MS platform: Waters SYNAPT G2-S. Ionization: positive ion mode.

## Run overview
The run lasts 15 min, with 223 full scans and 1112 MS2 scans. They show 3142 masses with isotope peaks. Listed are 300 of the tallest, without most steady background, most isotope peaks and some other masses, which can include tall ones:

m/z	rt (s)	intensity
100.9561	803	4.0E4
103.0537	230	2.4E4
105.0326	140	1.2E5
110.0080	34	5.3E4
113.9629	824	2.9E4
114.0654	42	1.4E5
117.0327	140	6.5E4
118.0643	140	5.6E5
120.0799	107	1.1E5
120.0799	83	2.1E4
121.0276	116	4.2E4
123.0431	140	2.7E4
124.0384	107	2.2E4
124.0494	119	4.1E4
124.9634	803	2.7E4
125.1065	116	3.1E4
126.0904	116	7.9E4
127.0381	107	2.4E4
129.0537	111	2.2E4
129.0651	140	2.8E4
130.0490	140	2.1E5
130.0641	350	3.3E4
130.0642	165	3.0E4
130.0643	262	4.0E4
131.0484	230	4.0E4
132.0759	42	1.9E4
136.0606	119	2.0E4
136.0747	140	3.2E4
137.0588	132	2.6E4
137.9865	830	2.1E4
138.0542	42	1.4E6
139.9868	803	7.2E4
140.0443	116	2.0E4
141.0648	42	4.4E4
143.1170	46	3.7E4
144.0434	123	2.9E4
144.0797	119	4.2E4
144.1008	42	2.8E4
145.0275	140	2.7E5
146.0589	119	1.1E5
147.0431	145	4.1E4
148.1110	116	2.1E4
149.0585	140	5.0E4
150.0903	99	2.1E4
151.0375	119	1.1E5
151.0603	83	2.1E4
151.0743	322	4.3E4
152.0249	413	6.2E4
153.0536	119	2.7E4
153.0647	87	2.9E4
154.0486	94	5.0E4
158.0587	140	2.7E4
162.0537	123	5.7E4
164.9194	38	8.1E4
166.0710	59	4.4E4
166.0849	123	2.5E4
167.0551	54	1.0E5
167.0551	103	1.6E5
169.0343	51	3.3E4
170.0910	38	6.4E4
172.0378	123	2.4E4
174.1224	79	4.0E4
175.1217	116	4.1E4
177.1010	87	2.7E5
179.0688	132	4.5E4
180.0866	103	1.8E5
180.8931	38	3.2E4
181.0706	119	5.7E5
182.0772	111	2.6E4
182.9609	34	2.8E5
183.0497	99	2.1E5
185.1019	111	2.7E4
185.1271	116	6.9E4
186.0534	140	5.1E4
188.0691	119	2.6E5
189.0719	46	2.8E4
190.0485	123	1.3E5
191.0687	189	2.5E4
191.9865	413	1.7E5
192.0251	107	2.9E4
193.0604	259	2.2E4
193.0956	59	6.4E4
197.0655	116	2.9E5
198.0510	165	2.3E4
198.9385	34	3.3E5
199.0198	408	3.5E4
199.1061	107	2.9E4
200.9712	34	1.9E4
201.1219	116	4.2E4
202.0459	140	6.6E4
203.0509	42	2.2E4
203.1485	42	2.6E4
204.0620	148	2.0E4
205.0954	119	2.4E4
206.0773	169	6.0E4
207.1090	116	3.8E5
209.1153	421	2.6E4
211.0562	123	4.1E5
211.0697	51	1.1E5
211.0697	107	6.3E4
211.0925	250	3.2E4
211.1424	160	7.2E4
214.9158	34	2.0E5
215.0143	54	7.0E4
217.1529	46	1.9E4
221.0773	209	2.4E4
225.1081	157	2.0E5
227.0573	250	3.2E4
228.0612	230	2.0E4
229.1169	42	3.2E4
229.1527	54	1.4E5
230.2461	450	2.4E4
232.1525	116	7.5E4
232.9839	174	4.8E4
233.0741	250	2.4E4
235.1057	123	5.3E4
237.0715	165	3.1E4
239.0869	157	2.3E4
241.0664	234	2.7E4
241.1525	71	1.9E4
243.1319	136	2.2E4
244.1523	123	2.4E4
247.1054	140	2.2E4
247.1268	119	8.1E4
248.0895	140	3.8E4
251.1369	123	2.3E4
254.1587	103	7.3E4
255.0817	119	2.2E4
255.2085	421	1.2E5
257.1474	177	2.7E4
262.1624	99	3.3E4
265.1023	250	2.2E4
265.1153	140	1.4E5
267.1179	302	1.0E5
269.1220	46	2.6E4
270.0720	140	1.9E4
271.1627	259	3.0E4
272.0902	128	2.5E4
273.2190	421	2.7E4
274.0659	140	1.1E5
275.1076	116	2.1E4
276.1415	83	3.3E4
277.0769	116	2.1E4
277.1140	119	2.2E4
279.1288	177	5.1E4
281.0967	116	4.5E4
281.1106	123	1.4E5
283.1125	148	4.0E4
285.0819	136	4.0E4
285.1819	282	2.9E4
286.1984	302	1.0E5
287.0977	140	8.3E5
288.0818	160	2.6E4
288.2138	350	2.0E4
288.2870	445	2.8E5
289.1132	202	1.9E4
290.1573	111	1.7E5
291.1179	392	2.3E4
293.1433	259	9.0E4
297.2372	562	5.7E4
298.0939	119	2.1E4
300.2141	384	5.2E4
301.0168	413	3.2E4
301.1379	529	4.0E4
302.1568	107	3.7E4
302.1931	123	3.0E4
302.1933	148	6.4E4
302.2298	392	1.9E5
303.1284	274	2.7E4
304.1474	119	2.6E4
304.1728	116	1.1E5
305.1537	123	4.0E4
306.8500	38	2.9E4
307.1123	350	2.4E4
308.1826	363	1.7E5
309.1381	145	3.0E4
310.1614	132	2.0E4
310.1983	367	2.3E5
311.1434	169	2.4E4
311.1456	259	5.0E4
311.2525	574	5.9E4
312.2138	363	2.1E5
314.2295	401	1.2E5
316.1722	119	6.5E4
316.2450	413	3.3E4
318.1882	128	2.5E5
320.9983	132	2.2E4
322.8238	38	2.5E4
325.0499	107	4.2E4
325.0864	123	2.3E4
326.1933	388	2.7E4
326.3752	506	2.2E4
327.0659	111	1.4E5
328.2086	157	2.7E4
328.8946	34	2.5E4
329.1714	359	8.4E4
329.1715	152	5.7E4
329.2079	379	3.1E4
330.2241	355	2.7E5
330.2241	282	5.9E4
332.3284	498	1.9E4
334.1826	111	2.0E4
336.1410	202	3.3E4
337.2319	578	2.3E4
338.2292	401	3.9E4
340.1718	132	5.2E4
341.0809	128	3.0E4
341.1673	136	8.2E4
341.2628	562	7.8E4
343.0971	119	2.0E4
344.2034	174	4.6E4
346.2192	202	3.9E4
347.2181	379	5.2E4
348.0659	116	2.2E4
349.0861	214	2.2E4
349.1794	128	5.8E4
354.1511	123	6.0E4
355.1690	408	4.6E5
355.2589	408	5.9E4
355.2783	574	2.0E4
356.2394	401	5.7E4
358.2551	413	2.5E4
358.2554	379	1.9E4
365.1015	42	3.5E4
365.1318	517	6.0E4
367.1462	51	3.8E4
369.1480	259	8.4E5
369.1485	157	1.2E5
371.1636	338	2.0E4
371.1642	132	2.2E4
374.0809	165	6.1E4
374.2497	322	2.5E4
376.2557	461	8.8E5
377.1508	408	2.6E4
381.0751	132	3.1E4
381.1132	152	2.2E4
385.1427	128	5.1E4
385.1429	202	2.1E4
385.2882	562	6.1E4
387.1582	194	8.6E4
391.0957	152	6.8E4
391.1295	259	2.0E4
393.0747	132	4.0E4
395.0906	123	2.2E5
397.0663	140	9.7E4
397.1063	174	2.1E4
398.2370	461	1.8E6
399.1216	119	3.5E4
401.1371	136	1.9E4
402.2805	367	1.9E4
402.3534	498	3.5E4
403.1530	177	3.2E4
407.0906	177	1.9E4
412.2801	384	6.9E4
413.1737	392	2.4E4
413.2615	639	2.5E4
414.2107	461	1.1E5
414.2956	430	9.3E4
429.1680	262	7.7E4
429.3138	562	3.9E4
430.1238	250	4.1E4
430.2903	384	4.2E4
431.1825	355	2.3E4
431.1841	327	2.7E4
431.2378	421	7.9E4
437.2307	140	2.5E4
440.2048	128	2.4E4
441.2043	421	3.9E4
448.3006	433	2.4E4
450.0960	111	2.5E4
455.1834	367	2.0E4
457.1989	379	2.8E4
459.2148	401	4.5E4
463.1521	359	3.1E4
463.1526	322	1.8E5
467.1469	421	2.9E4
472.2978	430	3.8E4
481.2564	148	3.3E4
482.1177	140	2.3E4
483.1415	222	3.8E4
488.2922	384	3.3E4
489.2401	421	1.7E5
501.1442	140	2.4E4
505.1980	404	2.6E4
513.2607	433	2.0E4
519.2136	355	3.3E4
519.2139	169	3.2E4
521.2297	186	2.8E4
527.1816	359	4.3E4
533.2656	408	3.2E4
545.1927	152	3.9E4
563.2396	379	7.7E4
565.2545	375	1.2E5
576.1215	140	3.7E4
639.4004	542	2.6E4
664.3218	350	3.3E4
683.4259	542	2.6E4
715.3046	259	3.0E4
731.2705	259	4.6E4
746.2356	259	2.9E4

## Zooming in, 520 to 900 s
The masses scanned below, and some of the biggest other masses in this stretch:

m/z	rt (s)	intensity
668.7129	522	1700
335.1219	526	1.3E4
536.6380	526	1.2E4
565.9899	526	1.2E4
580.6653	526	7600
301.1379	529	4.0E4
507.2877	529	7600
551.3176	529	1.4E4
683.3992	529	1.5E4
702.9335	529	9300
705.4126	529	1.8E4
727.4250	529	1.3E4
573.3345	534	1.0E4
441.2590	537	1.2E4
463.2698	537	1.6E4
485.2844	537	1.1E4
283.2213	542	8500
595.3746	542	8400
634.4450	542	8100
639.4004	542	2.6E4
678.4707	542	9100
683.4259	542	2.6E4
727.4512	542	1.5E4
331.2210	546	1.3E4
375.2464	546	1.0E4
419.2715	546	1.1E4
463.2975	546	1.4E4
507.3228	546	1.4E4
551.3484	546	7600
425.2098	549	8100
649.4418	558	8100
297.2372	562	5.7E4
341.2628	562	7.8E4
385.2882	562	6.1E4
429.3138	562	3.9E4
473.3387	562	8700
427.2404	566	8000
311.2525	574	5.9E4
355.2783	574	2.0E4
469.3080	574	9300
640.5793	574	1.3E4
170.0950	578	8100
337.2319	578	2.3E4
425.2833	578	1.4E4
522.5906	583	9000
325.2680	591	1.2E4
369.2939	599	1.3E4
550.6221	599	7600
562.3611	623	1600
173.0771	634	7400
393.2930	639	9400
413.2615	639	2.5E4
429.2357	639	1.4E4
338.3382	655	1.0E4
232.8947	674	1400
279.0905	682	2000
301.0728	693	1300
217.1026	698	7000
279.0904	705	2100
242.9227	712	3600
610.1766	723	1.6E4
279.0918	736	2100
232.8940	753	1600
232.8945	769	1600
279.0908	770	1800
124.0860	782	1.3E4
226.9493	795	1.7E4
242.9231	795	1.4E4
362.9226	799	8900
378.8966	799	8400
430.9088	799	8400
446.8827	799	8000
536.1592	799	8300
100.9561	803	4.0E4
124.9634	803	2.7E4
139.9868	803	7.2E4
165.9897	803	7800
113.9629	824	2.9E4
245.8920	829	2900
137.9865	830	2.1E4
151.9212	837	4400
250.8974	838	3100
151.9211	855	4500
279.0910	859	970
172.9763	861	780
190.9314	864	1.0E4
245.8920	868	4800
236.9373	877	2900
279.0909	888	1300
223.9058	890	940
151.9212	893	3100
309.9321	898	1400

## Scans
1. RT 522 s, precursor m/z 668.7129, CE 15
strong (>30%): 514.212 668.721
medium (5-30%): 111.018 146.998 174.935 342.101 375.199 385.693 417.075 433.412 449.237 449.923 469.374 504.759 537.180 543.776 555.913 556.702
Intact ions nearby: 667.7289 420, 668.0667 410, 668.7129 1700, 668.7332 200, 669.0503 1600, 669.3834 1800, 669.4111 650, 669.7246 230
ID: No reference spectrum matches. No confident formula. By mass alone: 111.018 C4H3N2O2+. The spectrum may be mixed.

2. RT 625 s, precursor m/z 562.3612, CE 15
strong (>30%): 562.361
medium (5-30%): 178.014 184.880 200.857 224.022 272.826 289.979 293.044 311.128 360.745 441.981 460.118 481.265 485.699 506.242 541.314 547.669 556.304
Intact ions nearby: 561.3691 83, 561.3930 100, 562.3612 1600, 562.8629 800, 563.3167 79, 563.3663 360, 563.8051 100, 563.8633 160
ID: [M+H]+ of C27H52N3O7P; a weak lead is Brincidofovir, CCCCCCCCCCCCCCCCOCCCOP(=O)(O)COC(CO)Cn1ccc(N)nc1=O or something close to it. The spectrum may be mixed.

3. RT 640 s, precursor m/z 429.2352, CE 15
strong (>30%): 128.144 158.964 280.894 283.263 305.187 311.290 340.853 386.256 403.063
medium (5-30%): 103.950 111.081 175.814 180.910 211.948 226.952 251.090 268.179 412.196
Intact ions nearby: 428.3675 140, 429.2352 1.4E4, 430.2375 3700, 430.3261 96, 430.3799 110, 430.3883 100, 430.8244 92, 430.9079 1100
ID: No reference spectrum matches. No confident formula. By mass alone: 128.144 C8H18N+.

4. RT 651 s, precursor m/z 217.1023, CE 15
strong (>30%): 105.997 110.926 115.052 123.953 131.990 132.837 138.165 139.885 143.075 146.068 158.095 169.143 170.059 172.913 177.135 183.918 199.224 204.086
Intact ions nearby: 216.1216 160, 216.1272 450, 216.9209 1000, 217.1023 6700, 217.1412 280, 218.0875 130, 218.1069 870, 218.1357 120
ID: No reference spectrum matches. No confident formula.

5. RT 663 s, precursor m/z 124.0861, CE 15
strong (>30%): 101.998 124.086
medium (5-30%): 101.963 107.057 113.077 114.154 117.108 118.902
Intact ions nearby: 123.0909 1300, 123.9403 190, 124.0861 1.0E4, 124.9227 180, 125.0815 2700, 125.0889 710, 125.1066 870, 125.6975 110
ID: The ion is C6H10N3+. This scan alone may not settle the call.

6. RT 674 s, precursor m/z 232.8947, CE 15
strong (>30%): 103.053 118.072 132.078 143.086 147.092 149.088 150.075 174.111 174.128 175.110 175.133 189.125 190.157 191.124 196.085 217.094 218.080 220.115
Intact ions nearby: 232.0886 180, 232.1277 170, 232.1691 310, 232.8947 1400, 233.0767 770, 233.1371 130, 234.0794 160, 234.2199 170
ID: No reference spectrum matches. No confident formula. The spectrum may be mixed.

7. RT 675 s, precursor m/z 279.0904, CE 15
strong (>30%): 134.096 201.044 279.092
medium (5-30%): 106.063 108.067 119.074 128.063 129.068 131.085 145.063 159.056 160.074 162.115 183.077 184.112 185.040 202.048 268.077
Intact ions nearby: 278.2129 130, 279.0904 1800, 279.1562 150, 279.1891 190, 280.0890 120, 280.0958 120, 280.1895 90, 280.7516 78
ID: The ion is C18H16OP+. This scan alone may not settle the call. Some main peaks are unassigned, so the spectrum may be mixed.

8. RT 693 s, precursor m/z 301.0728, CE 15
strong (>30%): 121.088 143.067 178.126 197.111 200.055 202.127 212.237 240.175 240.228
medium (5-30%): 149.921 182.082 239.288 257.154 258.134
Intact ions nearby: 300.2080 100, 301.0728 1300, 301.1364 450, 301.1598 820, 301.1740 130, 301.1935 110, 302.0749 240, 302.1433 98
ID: Ion formula probably C18H15NaOP+. Another ion of the same compound would help confirm this. Some main peaks are unassigned, so the spectrum may be mixed. The spectrum may be mixed.

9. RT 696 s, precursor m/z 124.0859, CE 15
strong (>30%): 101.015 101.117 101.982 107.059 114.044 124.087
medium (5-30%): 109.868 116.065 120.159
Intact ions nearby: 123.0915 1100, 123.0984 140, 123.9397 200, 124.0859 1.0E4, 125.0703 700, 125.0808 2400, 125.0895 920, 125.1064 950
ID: Ion formula probably C6H10N3+. This scan alone may not settle the call. Some main peaks are unassigned, so the spectrum may be mixed.

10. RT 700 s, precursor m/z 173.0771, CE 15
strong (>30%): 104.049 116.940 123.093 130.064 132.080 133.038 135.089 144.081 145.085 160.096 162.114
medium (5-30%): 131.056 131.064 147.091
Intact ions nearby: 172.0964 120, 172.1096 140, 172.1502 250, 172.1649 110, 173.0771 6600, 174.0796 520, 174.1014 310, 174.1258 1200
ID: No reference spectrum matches. No confident formula. By mass alone: 123.093 C7H11N2+.

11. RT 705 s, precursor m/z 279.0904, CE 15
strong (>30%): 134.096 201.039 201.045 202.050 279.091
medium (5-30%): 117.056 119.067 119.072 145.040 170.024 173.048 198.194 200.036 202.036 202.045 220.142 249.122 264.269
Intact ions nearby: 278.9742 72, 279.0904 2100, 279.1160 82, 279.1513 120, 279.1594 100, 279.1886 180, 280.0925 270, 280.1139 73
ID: The ion is C18H16OP+. This scan alone may not settle the call. Some main peaks are unassigned, so the spectrum may be mixed.

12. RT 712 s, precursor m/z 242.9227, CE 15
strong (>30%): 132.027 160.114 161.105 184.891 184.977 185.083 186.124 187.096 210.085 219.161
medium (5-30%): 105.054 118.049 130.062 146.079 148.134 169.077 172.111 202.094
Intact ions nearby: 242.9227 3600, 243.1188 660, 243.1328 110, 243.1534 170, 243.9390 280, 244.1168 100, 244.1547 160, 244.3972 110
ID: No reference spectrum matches. No confident formula.

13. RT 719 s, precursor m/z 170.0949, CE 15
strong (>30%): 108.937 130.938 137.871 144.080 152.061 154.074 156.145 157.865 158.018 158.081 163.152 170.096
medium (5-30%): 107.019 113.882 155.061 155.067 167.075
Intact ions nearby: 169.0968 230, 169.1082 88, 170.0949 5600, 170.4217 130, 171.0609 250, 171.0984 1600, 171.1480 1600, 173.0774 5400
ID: Ion formula probably C12H12N+. This scan alone may not settle the call. Some main peaks are unassigned, so the spectrum may be mixed.

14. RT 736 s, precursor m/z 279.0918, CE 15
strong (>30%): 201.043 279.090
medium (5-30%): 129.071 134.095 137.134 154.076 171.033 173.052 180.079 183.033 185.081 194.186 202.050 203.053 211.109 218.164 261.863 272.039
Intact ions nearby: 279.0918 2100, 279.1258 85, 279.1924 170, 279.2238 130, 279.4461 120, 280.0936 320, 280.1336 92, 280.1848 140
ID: The ion is C18H16OP+. Some main peaks are unassigned, so the spectrum may be mixed.

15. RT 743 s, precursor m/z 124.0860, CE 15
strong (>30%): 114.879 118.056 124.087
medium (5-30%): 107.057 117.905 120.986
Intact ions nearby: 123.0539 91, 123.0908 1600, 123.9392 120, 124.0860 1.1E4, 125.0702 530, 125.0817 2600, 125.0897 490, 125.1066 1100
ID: Ion formula probably C6H10N3+. This scan alone may not settle the call.

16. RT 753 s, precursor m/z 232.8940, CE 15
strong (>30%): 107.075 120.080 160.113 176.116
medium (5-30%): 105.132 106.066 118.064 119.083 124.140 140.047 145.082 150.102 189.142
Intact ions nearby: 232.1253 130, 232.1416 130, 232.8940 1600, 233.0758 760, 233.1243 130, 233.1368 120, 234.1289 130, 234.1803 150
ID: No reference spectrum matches. No confident formula. The spectrum may be mixed.

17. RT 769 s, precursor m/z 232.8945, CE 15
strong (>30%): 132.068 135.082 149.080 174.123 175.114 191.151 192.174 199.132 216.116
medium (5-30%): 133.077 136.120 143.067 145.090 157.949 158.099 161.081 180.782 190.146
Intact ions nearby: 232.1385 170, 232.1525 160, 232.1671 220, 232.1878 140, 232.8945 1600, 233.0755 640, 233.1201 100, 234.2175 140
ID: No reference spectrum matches. No confident formula. The spectrum may be mixed.

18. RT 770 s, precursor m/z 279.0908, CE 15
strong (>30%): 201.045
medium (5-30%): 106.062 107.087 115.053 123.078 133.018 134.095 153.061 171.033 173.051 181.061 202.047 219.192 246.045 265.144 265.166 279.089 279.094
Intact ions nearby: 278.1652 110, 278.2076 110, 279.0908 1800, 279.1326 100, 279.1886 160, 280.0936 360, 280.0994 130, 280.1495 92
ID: Ion formula probably C18H16OP+.

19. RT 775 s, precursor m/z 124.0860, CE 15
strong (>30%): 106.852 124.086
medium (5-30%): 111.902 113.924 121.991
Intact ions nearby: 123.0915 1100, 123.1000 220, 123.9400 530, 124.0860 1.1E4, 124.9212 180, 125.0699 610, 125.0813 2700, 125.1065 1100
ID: Ion formula probably C6H10N3+. This scan alone may not settle the call.

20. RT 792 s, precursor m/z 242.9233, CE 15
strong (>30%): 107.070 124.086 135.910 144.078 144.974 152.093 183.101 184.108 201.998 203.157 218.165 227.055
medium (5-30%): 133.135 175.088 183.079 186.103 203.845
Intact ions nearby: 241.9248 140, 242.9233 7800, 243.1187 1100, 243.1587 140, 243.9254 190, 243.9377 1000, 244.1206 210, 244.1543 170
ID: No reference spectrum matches. No confident formula.

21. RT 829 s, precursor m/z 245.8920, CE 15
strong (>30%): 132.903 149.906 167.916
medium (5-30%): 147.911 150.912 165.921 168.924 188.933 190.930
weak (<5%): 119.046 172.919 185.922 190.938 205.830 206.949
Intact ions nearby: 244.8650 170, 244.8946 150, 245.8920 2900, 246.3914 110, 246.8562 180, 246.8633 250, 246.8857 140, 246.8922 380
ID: Likely inorganic or metal-containing ion.

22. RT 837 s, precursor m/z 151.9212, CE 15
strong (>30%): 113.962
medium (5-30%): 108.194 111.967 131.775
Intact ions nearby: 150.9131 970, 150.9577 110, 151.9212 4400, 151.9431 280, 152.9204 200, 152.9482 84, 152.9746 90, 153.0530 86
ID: Likely inorganic or metal-containing ion. This scan alone may not settle the call.

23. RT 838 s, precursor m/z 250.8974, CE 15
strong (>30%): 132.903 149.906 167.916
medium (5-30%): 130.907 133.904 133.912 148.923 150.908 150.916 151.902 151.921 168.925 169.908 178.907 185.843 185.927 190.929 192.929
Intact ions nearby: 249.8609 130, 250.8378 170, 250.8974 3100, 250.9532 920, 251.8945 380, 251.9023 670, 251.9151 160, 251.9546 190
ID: Likely inorganic or metal-containing ion.

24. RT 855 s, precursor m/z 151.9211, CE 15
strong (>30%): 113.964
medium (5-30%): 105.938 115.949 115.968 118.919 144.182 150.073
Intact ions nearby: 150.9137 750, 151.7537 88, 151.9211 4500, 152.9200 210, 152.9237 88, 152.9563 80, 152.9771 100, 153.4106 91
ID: Likely inorganic or metal-containing ion. This scan alone may not settle the call.

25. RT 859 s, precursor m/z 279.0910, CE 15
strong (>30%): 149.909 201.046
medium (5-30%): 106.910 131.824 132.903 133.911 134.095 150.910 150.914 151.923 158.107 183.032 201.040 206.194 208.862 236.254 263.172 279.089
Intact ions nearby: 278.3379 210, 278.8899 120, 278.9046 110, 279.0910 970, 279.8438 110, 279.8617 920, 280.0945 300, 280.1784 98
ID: Ion formula probably C18H16OP+. This scan alone may not settle the call. Some main peaks are unassigned, so the spectrum may be mixed. The spectrum may be mixed.

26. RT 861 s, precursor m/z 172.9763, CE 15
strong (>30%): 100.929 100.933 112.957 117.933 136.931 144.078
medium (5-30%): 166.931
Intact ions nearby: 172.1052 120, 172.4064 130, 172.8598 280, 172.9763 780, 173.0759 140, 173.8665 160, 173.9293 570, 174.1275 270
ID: Likely inorganic or metal-containing ion. The spectrum may be mixed.

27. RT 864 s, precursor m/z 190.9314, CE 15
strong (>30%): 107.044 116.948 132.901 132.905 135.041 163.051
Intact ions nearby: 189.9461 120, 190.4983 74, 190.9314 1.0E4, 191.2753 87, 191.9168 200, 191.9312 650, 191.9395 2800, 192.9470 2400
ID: Likely inorganic or metal-containing ion. This scan alone may not settle the call.

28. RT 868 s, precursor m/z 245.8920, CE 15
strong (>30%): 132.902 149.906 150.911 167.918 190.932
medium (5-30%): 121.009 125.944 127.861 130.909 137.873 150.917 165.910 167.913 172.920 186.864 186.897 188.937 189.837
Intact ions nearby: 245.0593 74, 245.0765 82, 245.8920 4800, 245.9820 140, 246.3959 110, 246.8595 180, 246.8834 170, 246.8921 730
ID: Likely inorganic or metal-containing ion. This scan alone may not settle the call.

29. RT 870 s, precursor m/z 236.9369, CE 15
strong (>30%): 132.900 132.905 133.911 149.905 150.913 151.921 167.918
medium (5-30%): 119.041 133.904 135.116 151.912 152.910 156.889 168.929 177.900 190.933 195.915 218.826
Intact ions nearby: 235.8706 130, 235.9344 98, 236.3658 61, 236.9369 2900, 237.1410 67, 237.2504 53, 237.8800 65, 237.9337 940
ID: Likely inorganic or metal-containing ion. This scan alone may not settle the call.

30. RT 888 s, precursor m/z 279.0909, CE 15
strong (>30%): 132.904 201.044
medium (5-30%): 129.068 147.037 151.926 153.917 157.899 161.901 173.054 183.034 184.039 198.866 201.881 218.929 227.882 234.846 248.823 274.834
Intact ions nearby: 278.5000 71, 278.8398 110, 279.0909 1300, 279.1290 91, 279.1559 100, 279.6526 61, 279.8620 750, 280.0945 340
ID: Ion formula probably C18H16OP+. This scan alone may not settle the call. Some main peaks are unassigned, so the spectrum may be mixed.

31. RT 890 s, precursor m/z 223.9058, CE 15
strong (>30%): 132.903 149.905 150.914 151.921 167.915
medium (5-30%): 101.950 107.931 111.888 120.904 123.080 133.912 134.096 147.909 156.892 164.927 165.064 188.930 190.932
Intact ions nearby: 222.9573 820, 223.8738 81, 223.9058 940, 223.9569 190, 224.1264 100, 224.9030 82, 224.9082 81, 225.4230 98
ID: Likely inorganic or metal-containing ion. The spectrum may be mixed.

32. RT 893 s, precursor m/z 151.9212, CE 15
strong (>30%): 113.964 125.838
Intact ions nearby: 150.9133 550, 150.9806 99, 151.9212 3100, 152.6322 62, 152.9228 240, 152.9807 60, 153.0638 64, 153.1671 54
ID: Likely inorganic or metal-containing ion. This scan alone may not settle the call.

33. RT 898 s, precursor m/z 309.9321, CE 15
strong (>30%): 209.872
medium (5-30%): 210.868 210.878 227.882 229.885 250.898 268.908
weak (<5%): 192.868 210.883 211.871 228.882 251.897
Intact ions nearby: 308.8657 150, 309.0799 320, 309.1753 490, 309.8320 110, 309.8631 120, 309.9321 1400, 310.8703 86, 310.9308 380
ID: Likely inorganic or metal-containing ion.

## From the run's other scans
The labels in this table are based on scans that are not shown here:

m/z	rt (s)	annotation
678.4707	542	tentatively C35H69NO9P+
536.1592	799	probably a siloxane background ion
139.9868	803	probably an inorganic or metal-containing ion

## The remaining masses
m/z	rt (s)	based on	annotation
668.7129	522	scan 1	no label
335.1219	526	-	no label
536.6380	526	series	probably an ethoxylated polymer, one of a series with steps of C2H4O
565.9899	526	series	probably an ethoxylated polymer, one of a series with steps of C2H4O
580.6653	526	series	probably an ethoxylated polymer, one of a series with steps of C2H4O
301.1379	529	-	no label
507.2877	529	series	probably an ethoxylated polymer, one of a series with steps of C2H4O
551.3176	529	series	probably an ethoxylated polymer, one of a series with steps of C2H4O
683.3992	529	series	probably an ethoxylated polymer, one of a series with steps of C2H4O
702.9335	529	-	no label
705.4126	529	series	probably an ethoxylated polymer, one of a series with steps of C2H4O
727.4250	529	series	probably an ethoxylated polymer, one of a series with steps of C2H4O
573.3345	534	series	probably an ethoxylated polymer, one of a series with steps of C2H4O
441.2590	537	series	probably an ethoxylated polymer, one of a series with steps of C2H4O
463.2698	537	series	probably an ethoxylated polymer, one of a series with steps of C2H4O
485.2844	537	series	probably an ethoxylated polymer, one of a series with steps of C2H4O
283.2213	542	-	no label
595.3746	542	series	probably an ethoxylated polymer, one of a series with steps of C2H4O
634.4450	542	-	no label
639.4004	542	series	probably an ethoxylated polymer, one of a series with steps of C2H4O
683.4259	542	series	probably an ethoxylated polymer, one of a series with steps of C2H4O
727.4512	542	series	probably an ethoxylated polymer, one of a series with steps of C2H4O
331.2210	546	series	probably an ethoxylated polymer, one of a series with steps of C2H4O
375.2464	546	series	probably an ethoxylated polymer, one of a series with steps of C2H4O
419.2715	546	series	probably an ethoxylated polymer, one of a series with steps of C2H4O
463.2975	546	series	probably an ethoxylated polymer, one of a series with steps of C2H4O
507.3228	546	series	probably an ethoxylated polymer, one of a series with steps of C2H4O
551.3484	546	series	probably an ethoxylated polymer, one of a series with steps of C2H4O
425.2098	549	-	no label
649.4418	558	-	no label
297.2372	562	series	probably an ethoxylated polymer, one of a series with steps of C2H4O
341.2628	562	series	probably an ethoxylated polymer, one of a series with steps of C2H4O
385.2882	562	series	probably an ethoxylated polymer, one of a series with steps of C2H4O
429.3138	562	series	probably an ethoxylated polymer, one of a series with steps of C2H4O
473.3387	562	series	probably an ethoxylated polymer, one of a series with steps of C2H4O
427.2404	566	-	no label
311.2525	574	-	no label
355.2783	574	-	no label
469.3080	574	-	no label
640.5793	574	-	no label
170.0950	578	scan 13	tentatively C12H12N+ (the spectrum may be mixed)
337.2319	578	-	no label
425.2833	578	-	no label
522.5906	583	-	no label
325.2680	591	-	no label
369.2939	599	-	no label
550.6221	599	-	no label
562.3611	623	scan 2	tentatively Brincidofovir or an isomer, C27H52N3O7P [M+H]+ (the spectrum may be mixed)
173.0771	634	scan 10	no label
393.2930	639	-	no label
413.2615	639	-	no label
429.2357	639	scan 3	no label
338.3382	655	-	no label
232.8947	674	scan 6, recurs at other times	no label (perhaps background, or a peak's tail)
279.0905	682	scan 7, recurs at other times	probably C18H16OP+ (the spectrum may be mixed) (perhaps background, or a peak's tail)
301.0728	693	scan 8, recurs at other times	tentatively C18H15NaOP+ (the spectrum may be mixed) (perhaps background, or a peak's tail)
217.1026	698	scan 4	no label
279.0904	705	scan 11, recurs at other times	probably C18H16OP+ (the spectrum may be mixed) (perhaps background, or a peak's tail)
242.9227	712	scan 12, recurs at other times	no label (perhaps background, or a peak's tail)
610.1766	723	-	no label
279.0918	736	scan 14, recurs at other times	probably C18H16OP+ (the spectrum may be mixed) (perhaps background, or a peak's tail)
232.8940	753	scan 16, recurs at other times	no label (perhaps background, or a peak's tail)
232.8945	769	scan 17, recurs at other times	no label (perhaps background, or a peak's tail)
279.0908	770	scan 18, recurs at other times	tentatively C18H16OP+ (perhaps background, or a peak's tail)
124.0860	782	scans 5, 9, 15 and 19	probably C6H10N3+
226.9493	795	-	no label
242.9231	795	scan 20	no label
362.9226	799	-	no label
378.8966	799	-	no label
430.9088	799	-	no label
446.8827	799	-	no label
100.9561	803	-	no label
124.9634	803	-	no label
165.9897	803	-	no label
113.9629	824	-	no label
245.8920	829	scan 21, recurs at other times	probably an inorganic or metal-containing ion (perhaps background, or a peak's tail)
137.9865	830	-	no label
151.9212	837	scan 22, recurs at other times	probably an inorganic or metal-containing ion (perhaps background, or a peak's tail)
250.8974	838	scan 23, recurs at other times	probably an inorganic or metal-containing ion (perhaps background, or a peak's tail)
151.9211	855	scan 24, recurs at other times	probably an inorganic or metal-containing ion (perhaps background, or a peak's tail)
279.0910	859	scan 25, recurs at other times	tentatively C18H16OP+ (the spectrum may be mixed) (perhaps background, or a peak's tail)
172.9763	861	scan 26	probably an inorganic or metal-containing ion
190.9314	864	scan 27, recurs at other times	probably an inorganic or metal-containing ion (perhaps background, or a peak's tail)
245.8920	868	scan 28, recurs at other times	probably an inorganic or metal-containing ion (perhaps background, or a peak's tail)
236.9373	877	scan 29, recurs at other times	probably an inorganic or metal-containing ion (perhaps background, or a peak's tail)
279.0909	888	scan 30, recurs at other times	tentatively C18H16OP+ (the spectrum may be mixed) (perhaps background, or a peak's tail)
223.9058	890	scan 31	probably an inorganic or metal-containing ion
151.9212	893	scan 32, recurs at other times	probably an inorganic or metal-containing ion (perhaps background, or a peak's tail)
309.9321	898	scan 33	probably an inorganic or metal-containing ion